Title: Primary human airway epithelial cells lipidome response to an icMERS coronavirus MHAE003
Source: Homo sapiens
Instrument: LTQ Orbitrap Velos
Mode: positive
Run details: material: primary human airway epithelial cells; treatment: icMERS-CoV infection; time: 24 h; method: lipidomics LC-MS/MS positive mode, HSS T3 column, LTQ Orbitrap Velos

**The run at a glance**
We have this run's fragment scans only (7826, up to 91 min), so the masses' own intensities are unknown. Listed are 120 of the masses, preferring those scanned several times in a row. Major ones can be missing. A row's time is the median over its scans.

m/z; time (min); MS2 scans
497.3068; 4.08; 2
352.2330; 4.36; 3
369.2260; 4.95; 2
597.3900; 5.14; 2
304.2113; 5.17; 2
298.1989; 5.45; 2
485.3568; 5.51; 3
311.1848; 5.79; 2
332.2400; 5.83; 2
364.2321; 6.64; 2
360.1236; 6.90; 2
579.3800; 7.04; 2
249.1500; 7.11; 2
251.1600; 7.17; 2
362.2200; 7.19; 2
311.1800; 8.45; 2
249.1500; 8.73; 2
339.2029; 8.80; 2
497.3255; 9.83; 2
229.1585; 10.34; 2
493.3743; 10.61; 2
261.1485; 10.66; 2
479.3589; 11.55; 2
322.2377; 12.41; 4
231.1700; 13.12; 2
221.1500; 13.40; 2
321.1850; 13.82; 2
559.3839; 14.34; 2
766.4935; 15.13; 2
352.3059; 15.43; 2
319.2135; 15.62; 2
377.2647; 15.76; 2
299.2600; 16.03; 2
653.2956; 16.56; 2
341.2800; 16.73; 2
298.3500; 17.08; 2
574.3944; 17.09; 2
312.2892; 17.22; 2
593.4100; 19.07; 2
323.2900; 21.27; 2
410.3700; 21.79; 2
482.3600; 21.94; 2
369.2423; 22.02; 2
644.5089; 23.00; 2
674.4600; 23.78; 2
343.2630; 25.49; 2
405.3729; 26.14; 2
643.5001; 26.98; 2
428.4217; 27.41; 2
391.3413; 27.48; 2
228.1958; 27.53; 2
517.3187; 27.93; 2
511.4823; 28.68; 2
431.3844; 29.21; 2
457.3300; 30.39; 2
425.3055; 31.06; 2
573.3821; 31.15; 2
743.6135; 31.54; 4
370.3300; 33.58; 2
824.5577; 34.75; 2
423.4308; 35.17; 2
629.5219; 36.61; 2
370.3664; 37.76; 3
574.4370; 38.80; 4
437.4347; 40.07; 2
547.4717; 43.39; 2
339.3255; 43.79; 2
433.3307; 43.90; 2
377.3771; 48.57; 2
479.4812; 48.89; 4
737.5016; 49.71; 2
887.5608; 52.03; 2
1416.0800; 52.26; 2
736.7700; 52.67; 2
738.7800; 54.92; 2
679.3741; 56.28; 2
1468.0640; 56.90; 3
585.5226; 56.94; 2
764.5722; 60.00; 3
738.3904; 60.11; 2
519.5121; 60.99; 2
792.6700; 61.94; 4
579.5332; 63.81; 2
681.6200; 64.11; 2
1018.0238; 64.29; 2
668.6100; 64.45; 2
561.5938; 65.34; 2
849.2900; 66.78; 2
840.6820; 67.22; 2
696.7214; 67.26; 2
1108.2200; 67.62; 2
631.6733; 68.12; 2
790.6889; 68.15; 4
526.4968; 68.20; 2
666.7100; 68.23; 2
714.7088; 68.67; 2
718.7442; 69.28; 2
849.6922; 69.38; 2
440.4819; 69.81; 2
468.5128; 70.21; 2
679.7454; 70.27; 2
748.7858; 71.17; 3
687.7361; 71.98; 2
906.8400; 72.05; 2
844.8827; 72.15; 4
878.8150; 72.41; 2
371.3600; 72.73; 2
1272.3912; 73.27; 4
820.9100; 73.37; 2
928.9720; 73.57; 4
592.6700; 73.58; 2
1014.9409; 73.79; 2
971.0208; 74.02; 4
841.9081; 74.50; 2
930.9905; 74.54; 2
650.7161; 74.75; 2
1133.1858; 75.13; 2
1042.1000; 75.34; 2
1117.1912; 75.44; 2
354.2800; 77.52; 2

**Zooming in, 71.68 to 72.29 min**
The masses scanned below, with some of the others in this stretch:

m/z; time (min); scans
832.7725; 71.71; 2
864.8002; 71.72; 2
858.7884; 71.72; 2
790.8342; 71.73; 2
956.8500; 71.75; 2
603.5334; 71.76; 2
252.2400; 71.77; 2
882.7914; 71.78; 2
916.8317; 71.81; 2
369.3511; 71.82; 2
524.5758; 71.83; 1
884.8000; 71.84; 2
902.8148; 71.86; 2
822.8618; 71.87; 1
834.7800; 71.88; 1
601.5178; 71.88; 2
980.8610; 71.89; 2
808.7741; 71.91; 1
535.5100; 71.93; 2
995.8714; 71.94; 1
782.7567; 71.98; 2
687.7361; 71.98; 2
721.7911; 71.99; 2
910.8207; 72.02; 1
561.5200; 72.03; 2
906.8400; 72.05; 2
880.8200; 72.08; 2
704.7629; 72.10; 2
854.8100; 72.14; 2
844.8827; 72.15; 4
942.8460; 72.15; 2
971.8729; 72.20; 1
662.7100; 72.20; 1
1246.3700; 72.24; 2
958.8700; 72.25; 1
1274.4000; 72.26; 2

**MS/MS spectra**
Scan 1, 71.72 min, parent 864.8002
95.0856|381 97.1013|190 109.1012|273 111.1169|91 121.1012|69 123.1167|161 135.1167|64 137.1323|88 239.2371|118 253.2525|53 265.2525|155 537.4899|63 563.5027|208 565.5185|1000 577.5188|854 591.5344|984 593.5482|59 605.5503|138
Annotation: Lipid: TG 51:1 (C54H102O6, [M+NH4]+). Only the total of carbons and double bonds is known.
Annotated peaks: 605.5503 = C39H73O4+; 593.5482 = C38H73O4+; 591.5344 = C38H71O4+; 577.5188 = C37H69O4+; 565.5185 = C36H69O4+; 563.5027 = C36H67O4+; 537.4899 = C34H65O4+; 265.2525 = C18H33O+; 253.2525 = C17H33O+; 239.2371 = C16H31O+; 137.1323 = C10H17+; 135.1167 = C10H15+; 123.1167 = C9H15+; 121.1012 = C9H13+; 111.1169 = C8H15+; 109.1012 = C8H13+; 97.1013 = C7H13+; 95.0856 = C7H11+

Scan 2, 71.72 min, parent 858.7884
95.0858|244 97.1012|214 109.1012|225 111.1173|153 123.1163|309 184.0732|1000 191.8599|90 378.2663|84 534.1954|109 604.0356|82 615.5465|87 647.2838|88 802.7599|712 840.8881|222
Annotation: By mass alone: 123.1163 C9H15+, 111.1173 C8H15+, 109.1012 C8H13+, 97.1012 C7H13+, 95.0858 C7H11+.

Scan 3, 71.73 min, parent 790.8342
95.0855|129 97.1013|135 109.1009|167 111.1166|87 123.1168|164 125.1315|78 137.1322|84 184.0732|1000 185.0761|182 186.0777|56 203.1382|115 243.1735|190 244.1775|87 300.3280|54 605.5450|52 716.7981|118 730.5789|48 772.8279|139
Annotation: Neutral losses: H2O to 772.8279. By mass alone: 137.1322 C10H17+, 123.1168 C9H15+, 111.1166 C8H15+, 109.1009 C8H13+, 97.1013 C7H13+, 95.0855 C7H11+.

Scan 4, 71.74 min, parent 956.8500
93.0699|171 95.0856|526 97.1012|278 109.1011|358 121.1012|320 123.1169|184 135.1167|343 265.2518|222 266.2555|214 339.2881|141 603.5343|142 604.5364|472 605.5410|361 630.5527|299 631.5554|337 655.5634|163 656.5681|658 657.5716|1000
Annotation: Ion formula probably C61H112NO6+. The selected precursor is its M+2 isotope peak.

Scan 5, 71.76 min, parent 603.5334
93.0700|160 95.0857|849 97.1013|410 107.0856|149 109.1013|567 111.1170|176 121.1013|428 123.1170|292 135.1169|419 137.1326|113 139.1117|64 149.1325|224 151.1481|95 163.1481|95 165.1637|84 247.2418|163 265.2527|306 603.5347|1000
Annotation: Ion formula C39H71O4+; adduct and structure open. Class: Glycerolipids.
Annotated peaks: 603.5347 = precursor; 265.2527 = C18H33O+; 247.2418 = C18H31+; 165.1637 = C12H21+; 163.1481 = C12H19+; 151.1481 = C11H19+; 149.1325 = C11H17+; 139.1117 = C9H15O+; 137.1326 = C10H17+; 135.1169 = C10H15+; 123.1170 = C9H15+; 121.1013 = C9H13+; 111.1170 = C8H15+; 109.1013 = C8H13+; 107.0856 = C8H11+; 97.1013 = C7H13+; 95.0857 = C7H11+; 93.0700 = C7H9+

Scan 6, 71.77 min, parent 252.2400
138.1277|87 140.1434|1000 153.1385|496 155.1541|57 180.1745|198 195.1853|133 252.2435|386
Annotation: Ion C15H30N3+, likely [M+H]+ of C15H29N3; structure open.
Annotated peaks: 252.2435 = precursor; 195.1853 = C12H23N2+; 180.1745 = C12H22N+; 155.1541 = C9H19N2+; 153.1385 = C9H17N2+; 140.1434 = C9H18N+; 138.1277 = C9H16N+

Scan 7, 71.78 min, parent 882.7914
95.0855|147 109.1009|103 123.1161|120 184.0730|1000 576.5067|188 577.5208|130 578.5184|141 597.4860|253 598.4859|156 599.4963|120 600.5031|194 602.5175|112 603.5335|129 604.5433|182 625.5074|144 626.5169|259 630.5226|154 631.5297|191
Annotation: By mass alone: 123.1161 C9H15+, 109.1009 C8H13+, 95.0855 C7H11+.

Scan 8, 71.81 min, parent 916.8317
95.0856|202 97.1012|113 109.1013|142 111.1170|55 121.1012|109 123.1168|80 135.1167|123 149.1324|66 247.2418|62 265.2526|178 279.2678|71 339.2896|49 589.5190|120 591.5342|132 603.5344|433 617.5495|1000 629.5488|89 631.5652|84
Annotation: [M+NH4]+ of TG 55:3, C58H106O6 (rule-based lipid annotation). Only the total of carbons and double bonds is known.
Annotated peaks: 631.5652 = C41H75O4+; 629.5488 = C41H73O4+; 617.5495 = C40H73O4+; 603.5344 = C39H71O4+; 591.5342 = C38H71O4+; 589.5190 = C38H69O4+; 339.2896 = C21H39O3+; 279.2678 = C19H35O+; 265.2526 = C18H33O+; 247.2418 = C18H31+; 149.1324 = C11H17+; 135.1167 = C10H15+; 123.1168 = C9H15+; 121.1012 = C9H13+; 111.1170 = C8H15+; 109.1013 = C8H13+; 97.1012 = C7H13+; 95.0856 = C7H11+

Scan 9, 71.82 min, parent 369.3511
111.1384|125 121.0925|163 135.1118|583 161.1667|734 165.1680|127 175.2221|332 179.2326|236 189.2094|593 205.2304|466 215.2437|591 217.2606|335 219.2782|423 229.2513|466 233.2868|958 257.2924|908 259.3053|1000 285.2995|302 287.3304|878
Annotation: Ion formula C27H45+; adduct and structure open. A better scan would help confirm this. Much of the strong signal is not assigned to this ion.

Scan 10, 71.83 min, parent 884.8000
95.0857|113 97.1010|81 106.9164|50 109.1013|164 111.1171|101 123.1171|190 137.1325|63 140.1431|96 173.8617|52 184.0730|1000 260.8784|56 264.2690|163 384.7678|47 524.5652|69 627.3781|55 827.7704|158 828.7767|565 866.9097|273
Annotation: By mass alone: 140.1431 C9H18N+, 137.1325 C10H17+, 123.1171 C9H15+, 111.1171 C8H15+, 109.1013 C8H13+, 97.1010 C7H13+, 95.0857 C7H11+.

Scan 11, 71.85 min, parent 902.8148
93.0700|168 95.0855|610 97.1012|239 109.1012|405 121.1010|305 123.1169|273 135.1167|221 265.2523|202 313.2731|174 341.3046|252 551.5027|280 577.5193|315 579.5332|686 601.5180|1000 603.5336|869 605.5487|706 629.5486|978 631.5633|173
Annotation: Lipid: TG 54:3 (C57H104O6, [M+NH4]+). Only the total of carbons and double bonds is known.
Annotated peaks: 631.5633 = C41H75O4+; 629.5486 = C41H73O4+; 605.5487 = C39H73O4+; 603.5336 = C39H71O4+; 601.5180 = C39H69O4+; 579.5332 = C37H71O4+; 577.5193 = C37H69O4+; 551.5027 = C35H67O4+; 341.3046 = C21H41O3+; 313.2731 = C19H37O3+; 265.2523 = C18H33O+; 135.1167 = C10H15+; 123.1169 = C9H15+; 121.1010 = C9H13+; 109.1012 = C8H13+; 97.1012 = C7H13+; 95.0855 = C7H11+; 93.0700 = C7H9+

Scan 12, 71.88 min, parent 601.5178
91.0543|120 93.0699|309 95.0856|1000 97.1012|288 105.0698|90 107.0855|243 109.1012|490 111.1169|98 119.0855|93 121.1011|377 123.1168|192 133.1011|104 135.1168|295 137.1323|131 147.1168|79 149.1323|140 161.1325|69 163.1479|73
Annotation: Ion C39H69O4+, likely [M+H-H2O]+ of C39H70O5; structure open.
Annotated peaks: 163.1479 = C12H19+; 161.1325 = C12H17+; 149.1323 = C11H17+; 147.1168 = C11H15+; 137.1323 = C10H17+; 135.1168 = C10H15+; 133.1011 = C10H13+; 123.1168 = C9H15+; 121.1011 = C9H13+; 119.0855 = C9H11+; 111.1169 = C8H15+; 109.1012 = C8H13+; 107.0855 = C8H11+; 105.0698 = C8H9+; 97.1012 = C7H13+; 95.0856 = C7H11+; 93.0699 = C7H9+; 91.0543 = C7H7+

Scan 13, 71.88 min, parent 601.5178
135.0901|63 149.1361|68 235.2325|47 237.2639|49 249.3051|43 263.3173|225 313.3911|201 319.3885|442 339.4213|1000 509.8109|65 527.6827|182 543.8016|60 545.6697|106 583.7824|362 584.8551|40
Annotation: Ion formula probably C39H69O4+. A better scan would help confirm this.

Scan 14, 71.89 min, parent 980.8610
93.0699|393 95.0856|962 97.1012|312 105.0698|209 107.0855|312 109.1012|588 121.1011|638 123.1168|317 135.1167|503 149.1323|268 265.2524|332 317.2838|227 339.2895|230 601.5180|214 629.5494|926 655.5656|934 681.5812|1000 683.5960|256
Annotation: Level 3: TG 60:6 | C63H110O6 | [M+NH4]+. Sum composition; the individual chains are not resolved.
Annotated peaks: 683.5960 = C45H79O4+; 681.5812 = C45H77O4+; 655.5656 = C43H75O4+; 629.5494 = C41H73O4+; 601.5180 = C39H69O4+; 339.2895 = C21H39O3+; 317.2838 = C22H37O+; 265.2524 = C18H33O+; 149.1323 = C11H17+; 135.1167 = C10H15+; 123.1168 = C9H15+; 121.1011 = C9H13+; 109.1012 = C8H13+; 107.0855 = C8H11+; 105.0698 = C8H9+; 97.1012 = C7H13+; 95.0856 = C7H11+; 93.0699 = C7H9+

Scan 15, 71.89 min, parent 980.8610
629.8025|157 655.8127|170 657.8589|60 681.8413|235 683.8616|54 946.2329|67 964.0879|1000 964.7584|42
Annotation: Ion formula probably C63H114NO6+. Much of the strong signal is not assigned to this ion.

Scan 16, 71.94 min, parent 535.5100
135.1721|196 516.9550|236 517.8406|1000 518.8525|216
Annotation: Reads as inorganic or metal-containing ion.

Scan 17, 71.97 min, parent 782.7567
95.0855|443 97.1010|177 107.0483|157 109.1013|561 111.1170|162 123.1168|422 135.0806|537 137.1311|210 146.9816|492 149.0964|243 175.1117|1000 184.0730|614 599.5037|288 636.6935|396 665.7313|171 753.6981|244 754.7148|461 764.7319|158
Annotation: By mass alone: 149.0964 C10H13O+, 123.1168 C9H15+, 111.1170 C8H15+, 109.1013 C8H13+, 97.1010 C7H13+, 95.0855 C7H11+.

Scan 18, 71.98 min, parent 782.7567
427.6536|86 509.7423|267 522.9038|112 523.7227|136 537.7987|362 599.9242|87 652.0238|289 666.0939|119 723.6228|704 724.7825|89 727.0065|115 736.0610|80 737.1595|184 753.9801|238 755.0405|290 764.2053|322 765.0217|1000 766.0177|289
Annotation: Ion formula probably C49H100NO5+. A better scan would help confirm this.

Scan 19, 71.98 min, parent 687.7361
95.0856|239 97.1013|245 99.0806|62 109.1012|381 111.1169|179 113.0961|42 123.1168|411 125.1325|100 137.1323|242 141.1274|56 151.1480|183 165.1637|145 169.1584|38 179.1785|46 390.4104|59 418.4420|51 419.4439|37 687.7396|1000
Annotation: Ranked ion formulas (unconfirmed): C48H95O+, score 0.53. Top candidate: [M+H]+ of C48H94O. Assuming C48H95O+: fragment formulas: 179.1785 C13H23+, 169.1584 C11H21O+, 165.1637 C12H21+, 151.1480 C11H19+, 141.1274 C9H17O+, 137.1323 C10H17+, 125.1325 C9H17+, 123.1168 C9H15+, 113.0961 C7H13O+, 111.1169 C8H15+, 109.1012 C8H13+, 99.0806 C6H11O+, 97.1013 C7H13+, 95.0856 C7H11+.

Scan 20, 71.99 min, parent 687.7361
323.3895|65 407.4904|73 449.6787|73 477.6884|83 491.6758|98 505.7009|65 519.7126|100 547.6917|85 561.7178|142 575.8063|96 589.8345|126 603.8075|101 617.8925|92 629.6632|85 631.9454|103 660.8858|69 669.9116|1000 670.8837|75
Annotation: Reads as inorganic or metal-containing ion.

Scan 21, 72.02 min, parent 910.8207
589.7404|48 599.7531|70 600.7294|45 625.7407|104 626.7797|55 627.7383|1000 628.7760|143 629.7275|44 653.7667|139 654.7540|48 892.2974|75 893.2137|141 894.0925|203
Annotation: Ion formula probably C59H108NO5+. A better scan would help confirm this.

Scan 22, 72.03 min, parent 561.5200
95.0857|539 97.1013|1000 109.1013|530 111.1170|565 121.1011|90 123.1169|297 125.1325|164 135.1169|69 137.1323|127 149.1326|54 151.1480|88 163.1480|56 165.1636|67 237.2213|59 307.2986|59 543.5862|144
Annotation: Ranked ion formulas (unconfirmed): C32H69N2O5+, score 0.28; C37H69O3+, score 0.23. By mass alone: 165.1636 C12H21+, 163.1480 C12H19+, 151.1480 C11H19+, 149.1326 C11H17+, 137.1323 C10H17+, 135.1169 C10H15+, 125.1325 C9H17+, 123.1169 C9H15+, 121.1011 C9H13+, 111.1170 C8H15+, 109.1013 C8H13+, 97.1013 C7H13+, 95.0857 C7H11+.

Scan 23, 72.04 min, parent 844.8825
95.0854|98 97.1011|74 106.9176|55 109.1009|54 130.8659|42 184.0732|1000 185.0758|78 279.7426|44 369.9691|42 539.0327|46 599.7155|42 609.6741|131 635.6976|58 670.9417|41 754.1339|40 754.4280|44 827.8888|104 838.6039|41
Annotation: By mass alone: 109.1009 C8H13+, 97.1011 C7H13+, 95.0854 C7H11+.

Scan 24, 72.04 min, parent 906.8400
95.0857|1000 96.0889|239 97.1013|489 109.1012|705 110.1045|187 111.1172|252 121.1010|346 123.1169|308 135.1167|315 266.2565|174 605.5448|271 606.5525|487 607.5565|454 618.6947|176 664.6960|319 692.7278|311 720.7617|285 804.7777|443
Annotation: Ion formula C57H112NO6+; adduct and structure open. Class: Glycerolipids. A better scan would help confirm this.
Annotated peaks: 804.7777 = C52H102NO4+; 720.7617 = C48H98NO2+; 692.7278 = C46H94NO2+; 664.6960 = C44H90NO2+; 618.6947 = C43H88N+; 135.1167 = C10H15+; 123.1169 = C9H15+; 121.1010 = C9H13+; 111.1172 = C8H15+; 109.1012 = C8H13+; 97.1013 = C7H13+; 95.0857 = C7H11+

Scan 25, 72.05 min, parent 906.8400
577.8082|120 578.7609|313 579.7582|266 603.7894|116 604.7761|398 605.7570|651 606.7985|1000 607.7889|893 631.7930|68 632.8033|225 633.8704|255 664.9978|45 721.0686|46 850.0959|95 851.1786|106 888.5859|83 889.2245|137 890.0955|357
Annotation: Ion formula probably C57H112NO6+. A better scan would help confirm this.

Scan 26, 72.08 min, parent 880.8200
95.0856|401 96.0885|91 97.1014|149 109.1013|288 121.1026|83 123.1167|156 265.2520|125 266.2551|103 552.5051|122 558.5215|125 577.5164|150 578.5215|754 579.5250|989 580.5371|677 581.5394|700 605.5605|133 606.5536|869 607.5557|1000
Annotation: By mass alone: 123.1167 C9H15+, 109.1013 C8H13+, 97.1014 C7H13+, 95.0856 C7H11+.

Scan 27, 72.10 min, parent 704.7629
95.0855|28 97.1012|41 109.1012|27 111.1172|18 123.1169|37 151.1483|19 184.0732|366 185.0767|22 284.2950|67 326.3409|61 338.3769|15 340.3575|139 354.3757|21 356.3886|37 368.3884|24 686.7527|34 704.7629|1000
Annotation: By mass alone: 151.1483 C11H19+, 123.1169 C9H15+, 111.1172 C8H15+, 109.1012 C8H13+, 97.1012 C7H13+, 95.0855 C7H11+.

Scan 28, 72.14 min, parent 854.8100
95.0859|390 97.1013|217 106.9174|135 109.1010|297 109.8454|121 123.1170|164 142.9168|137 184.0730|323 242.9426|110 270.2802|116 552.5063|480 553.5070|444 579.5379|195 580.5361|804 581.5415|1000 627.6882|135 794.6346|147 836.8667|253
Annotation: By mass alone: 123.1170 C9H15+, 109.1010 C8H13+, 97.1013 C7H13+, 95.0859 C7H11+.

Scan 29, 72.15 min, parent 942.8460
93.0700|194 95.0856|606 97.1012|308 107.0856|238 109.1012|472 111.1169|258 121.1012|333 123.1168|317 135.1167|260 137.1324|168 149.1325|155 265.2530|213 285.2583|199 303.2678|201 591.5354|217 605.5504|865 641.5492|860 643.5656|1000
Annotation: Level 3: TG 57:4 | C60H108O6 | [M+NH4]+. Only the total of carbons and double bonds is known.
Annotated peaks: 643.5656 = C42H75O4+; 641.5492 = C42H73O4+; 605.5504 = C39H73O4+; 591.5354 = C38H71O4+; 303.2678 = C21H35O+; 285.2583 = C21H33+; 265.2530 = C18H33O+; 149.1325 = C11H17+; 137.1324 = C10H17+; 135.1167 = C10H15+; 123.1168 = C9H15+; 121.1012 = C9H13+; 111.1169 = C8H15+; 109.1012 = C8H13+; 107.0856 = C8H11+; 97.1012 = C7H13+; 95.0856 = C7H11+; 93.0700 = C7H9+

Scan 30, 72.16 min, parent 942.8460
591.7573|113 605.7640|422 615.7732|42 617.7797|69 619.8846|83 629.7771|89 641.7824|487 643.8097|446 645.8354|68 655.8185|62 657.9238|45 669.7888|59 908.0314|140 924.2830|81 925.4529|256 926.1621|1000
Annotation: Ion formula probably C60H112NO6+.

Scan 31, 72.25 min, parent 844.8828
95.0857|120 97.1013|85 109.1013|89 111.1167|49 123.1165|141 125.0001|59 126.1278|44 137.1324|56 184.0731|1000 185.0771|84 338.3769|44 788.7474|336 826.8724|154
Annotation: Neutral losses: H2O to 826.8724. By mass alone: 137.1324 C10H17+, 123.1165 C9H15+, 109.1013 C8H13+, 97.1013 C7H13+, 95.0857 C7H11+.

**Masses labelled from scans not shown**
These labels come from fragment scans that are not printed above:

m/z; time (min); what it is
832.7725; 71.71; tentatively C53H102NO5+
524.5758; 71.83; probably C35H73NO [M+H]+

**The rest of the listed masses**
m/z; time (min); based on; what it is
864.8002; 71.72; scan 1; TG 51:1, C54H102O6 [M+NH4]+
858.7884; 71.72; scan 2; unknown
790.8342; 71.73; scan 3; unknown
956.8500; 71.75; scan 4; perhaps an isotope peak of C61H112NO6+
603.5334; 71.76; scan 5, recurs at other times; C39H71O4+ (perhaps background, or a peak's tail)
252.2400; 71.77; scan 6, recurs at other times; probably C15H29N3 [M+H]+ (perhaps background, or a peak's tail)
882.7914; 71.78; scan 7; unknown
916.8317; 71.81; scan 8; TG 55:3, C58H106O6 [M+NH4]+
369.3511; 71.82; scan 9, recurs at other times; probably C27H45+ (the spectrum may be mixed) (perhaps background, or a peak's tail)
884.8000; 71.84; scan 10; unknown
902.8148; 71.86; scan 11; TG 54:3, C57H104O6 [M+NH4]+
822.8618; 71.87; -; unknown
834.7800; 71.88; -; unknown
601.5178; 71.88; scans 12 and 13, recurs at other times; probably C39H70O5 [M+H-H2O]+ (perhaps background, or a peak's tail)
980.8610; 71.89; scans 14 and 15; TG 60:6, C63H110O6 [M+NH4]+
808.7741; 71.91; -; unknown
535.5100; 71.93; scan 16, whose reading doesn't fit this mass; unknown
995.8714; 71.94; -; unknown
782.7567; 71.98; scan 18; tentatively C49H100NO5+
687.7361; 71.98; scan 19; unknown
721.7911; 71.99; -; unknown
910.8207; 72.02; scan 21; tentatively C59H108NO5+
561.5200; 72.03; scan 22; unknown
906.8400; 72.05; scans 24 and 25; probably C57H112NO6+
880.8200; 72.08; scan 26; unknown
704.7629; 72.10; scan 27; unknown
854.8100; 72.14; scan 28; unknown
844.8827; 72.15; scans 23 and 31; unknown
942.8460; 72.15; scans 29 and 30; TG 57:4, C60H108O6 [M+NH4]+
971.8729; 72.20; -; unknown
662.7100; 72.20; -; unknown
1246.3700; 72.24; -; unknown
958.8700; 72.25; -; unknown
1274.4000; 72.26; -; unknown